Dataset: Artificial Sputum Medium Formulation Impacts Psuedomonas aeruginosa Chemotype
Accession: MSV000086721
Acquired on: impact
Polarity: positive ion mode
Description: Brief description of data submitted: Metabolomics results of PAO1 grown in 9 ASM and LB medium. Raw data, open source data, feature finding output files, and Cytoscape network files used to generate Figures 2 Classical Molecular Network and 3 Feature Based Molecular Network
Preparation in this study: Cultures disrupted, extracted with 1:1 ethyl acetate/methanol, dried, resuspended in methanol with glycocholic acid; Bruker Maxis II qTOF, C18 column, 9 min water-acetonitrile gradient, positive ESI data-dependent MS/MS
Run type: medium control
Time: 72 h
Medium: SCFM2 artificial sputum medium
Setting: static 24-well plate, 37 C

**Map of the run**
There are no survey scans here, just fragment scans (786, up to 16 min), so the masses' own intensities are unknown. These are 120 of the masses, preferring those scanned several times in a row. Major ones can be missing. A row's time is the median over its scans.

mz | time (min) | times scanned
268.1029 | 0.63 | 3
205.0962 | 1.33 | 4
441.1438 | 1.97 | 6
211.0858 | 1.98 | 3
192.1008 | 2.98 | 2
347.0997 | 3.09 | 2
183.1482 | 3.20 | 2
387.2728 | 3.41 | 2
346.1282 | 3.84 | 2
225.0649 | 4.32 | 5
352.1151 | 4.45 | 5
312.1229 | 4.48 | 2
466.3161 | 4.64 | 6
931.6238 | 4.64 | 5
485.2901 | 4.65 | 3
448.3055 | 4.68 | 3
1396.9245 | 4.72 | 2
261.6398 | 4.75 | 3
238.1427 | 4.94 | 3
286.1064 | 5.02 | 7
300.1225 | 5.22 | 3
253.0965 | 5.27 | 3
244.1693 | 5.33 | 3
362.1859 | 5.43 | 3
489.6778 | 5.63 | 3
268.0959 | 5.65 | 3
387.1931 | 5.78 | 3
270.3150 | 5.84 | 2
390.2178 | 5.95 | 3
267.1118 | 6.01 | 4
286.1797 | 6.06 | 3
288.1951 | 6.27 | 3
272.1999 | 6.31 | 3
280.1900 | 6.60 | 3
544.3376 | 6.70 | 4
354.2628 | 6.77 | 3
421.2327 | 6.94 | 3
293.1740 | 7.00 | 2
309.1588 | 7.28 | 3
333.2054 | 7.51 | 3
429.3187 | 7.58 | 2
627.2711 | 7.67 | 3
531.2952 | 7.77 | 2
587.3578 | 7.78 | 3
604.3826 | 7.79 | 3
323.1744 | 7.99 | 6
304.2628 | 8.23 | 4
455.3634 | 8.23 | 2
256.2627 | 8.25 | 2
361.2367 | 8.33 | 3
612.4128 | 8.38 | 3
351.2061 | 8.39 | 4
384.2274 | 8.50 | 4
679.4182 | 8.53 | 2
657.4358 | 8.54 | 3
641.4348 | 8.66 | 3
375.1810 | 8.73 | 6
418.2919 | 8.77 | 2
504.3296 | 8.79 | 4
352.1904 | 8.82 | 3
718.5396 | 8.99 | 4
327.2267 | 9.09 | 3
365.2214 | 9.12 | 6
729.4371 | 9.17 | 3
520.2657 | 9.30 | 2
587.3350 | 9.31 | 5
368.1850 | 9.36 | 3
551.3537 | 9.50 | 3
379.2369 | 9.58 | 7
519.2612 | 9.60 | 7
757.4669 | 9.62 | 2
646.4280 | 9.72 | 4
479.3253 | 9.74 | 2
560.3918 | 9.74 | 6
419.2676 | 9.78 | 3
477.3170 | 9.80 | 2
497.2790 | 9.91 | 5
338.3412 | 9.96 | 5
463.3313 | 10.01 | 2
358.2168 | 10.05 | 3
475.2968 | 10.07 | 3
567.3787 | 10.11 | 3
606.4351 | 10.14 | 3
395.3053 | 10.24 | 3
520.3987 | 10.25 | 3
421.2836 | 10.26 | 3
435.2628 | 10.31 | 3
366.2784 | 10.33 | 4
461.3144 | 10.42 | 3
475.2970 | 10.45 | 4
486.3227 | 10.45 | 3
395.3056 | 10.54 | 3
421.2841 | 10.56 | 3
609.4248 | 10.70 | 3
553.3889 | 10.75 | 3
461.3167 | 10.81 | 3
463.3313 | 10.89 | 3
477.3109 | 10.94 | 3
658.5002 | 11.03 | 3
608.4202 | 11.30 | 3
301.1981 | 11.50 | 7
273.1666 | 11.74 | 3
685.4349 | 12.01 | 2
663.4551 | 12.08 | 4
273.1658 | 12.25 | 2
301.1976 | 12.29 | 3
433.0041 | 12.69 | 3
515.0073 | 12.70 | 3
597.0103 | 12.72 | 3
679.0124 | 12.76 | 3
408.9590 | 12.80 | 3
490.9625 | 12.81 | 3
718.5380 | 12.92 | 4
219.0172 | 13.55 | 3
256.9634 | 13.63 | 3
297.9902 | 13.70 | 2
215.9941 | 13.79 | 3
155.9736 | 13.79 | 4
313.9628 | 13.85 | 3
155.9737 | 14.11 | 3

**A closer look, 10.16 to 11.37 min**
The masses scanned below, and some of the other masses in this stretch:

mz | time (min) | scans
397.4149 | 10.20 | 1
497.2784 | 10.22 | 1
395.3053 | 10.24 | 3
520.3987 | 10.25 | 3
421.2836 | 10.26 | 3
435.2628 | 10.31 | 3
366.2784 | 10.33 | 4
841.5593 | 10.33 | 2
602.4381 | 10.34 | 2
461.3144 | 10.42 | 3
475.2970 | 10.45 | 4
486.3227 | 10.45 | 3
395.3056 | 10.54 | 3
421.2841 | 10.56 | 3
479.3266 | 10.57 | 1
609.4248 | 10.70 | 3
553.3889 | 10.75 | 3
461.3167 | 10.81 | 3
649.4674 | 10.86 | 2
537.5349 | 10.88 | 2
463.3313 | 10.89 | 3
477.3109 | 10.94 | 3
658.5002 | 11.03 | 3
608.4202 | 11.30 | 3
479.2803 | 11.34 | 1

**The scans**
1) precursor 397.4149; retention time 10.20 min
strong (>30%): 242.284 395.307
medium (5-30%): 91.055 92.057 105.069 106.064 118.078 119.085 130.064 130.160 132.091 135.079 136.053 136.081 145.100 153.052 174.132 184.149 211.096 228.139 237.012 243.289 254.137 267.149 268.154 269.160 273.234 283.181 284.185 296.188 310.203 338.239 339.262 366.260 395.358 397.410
Small ions: 130.160 C8H20N+, 119.085 C9H11+, 91.055 C7H7+. No formula scored well. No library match.

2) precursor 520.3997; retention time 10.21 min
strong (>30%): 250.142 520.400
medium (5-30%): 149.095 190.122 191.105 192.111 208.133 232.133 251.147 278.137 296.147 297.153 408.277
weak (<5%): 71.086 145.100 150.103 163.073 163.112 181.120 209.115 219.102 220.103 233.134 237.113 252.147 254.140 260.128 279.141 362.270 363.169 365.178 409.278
Tentative composition C28H58NO5S+. This scan alone may not settle the call.

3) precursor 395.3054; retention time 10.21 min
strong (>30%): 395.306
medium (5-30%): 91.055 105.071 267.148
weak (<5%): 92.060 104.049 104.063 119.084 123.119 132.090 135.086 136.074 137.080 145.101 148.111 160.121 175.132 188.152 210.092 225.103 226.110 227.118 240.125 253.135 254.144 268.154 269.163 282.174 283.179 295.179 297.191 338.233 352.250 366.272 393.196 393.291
Small ions: 145.101 C11H13+, 104.049 C7H6N+, 91.055 C7H7+. Commonly read as 91.055 (benzyl or tropylium), though other structures fit. No formula scored well. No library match.

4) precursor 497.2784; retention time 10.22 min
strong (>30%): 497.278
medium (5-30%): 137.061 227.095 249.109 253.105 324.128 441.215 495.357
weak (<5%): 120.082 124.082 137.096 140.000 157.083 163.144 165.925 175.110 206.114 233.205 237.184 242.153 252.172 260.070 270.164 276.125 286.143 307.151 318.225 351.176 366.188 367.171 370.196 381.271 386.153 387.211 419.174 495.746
Tentatively Cc1c(C)c(S(=O)(=O)NC(N)=NCCCC(N)C(=O)OC(C)(C)C)c(C)c2c1OC(C)(C)CC2 (C24H40N4O5S, [M+H]+). This scan alone may not settle the call.
Possible structures for C24H40N4O5S [M+H]+ (probability): Cc1c(C)c(S(=O)(=O)NC(N)=NCCCC(N)C(=O)OC(C)(C)C)c(C)c2c1OC(C)(C)CC2, p=0.56 | other, p=0.44
Annotated peaks: 120.082 = C8H10N+ | 137.096 = C9H13O+ | 140.000 = C2H6NO4S+ | 163.144 = C7H19N2O2+ | 206.114 = C7H16N3O4+ | 233.205 = C12H29N2S+ | 237.184 = C15H25O2+ | 242.153 = C16H20NO+ | 270.164 = C13H24N3OS+ | 276.125 = C12H22NO4S+ | 324.128 = C16H22NO4S+ | 366.188 = C23H28NOS+ | 381.271 = C21H37N2O4+ | 441.215 = C20H33N4O5S+ loss of C4H8 | 497.278 = C24H41N4O5S+ precursor

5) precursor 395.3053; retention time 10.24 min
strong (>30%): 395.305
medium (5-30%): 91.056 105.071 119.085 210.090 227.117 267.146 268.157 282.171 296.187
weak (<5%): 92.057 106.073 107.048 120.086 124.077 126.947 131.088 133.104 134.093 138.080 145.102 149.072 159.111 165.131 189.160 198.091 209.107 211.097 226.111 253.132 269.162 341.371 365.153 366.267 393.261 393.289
Small ions: 124.077 C7H10NO+. No formula scored well. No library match.

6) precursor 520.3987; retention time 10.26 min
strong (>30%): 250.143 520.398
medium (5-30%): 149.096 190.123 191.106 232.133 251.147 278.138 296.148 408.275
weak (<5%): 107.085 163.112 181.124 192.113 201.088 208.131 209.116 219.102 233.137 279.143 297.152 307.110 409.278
Tentative composition C28H58NO5S+. This scan alone may not settle the call.

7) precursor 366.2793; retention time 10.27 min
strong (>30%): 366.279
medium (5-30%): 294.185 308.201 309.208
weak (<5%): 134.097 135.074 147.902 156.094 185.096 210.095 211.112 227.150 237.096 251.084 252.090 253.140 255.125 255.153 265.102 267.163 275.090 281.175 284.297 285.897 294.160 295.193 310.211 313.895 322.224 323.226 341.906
Tentative composition C25H36NO+.
Annotated peaks: 294.185 = C20H24NO+ loss of C5H12 | 308.201 = C21H26NO+ loss of C4H10 | 366.279 = C25H36NO+ precursor

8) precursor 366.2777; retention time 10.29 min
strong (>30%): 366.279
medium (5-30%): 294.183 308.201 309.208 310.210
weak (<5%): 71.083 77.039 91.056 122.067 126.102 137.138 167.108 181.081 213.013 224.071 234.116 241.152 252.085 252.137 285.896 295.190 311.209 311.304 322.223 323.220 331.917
Tentative composition C25H36NO+. This scan alone may not settle the call.
Annotated peaks: 77.039 = C6H5+ | 252.137 = C17H18NO+ | 294.183 = C20H24NO+ loss of C5H12 | 308.201 = C21H26NO+ loss of C4H10 | 366.279 = C25H36NO+ precursor

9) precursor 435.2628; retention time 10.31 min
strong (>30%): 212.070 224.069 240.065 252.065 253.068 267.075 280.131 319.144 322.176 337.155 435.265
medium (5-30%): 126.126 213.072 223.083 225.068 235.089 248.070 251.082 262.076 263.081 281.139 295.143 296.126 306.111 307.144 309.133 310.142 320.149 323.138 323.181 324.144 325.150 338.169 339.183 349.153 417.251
Neutral losses: H2O to 417.251. Ranked ion formulas (unconfirmed): C27H35N2O3+ 0.68. The first would be C27H34N2O3 as [M+H]+. If C27H35N2O3+: peaks explained: 417.251 C27H33N2O2+, 349.153 C21H21N2O3+, 339.183 C24H23N2+, 337.155 C20H21N2O3+, 323.181 C25H23+, 323.138 C19H19N2O3+, 322.176 C21H24NO2+, 319.144 C20H19N2O2+, 310.142 C19H20NO3+, 306.111 C19H16NO3+, 296.126 C18H18NO3+, 295.143 C18H19N2O2+, 280.131 C18H18NO2+, 267.075 C15H11N2O3+, 263.081 C16H11N2O2+, 252.065 C15H10NO3+, 251.082 C15H11N2O2+, 248.070 C16H10NO2+, 240.065 C14H10NO3+, 224.069 C14H10NO2+, 212.070 C13H10NO2+, 126.126 C8H16N+. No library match.

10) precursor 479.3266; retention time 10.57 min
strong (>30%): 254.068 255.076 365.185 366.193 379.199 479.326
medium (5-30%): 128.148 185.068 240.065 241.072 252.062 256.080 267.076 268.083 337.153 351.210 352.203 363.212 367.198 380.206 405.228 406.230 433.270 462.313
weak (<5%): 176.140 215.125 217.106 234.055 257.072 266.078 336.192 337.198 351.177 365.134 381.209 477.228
Ranked ion formulas (unconfirmed): C30H43N2O3+ 0.10. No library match.

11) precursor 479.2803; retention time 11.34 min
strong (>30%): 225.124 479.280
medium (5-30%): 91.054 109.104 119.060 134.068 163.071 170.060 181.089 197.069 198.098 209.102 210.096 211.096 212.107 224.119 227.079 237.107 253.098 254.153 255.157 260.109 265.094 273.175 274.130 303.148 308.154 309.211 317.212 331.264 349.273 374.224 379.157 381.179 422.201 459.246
Tentative composition C31H35N4O+. This scan alone may not settle the call.
Annotated peaks: 91.054 = C7H7+ | 119.060 = C7H7N2+ | 170.060 = C11H8NO+ | 197.069 = C12H9N2O+ | 211.096 = C12H11N4+ | 212.107 = C14H14NO+ | 253.098 = C20H13+ | 254.153 = C17H20NO+ | 303.148 = C20H19N2O+ | 374.224 = C24H28N3O+ | 379.157 = C24H19N4O+ | 479.280 = C31H35N4O+ precursor

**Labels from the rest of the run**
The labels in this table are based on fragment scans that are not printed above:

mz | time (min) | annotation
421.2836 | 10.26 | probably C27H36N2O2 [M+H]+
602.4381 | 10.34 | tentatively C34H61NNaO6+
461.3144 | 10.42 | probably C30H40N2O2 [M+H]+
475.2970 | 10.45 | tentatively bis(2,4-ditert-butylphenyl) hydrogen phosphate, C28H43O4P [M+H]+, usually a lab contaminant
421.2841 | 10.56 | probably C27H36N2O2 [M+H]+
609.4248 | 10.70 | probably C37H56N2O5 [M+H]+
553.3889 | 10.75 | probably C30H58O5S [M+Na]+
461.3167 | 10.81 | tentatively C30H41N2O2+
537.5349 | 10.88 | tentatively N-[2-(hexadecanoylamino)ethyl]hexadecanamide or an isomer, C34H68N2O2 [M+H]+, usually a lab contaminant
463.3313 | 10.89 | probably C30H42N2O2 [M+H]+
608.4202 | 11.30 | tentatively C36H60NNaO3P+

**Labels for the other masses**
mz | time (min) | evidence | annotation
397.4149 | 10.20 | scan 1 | unlabelled
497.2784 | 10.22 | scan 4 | tentatively Cc1c(C)c(S(=O)(=O)NC(N)=NCCCC(N)C(=O)OC(C)(C)C)c(C)c2c1OC(C)(C)CC2, C24H40N4O5S [M+H]+
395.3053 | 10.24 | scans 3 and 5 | unlabelled
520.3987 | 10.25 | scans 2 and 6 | tentatively C28H58NO5S+
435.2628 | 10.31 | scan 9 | unlabelled
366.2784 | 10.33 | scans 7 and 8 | tentatively C25H36NO+
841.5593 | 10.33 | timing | probably [2M+H]+ of the molecule that gives 421.2836 (C27H36N2O2)
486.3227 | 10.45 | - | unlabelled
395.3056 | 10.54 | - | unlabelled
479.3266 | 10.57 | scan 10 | unlabelled
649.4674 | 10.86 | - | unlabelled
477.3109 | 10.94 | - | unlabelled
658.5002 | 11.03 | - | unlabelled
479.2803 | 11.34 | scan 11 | tentatively C31H35N4O+

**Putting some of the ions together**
- At 10.26 min, 2 masses probably come from one molecule, C27H36N2O2: 421.2836 [M+H]+ and 841.5593 [2M+H]+.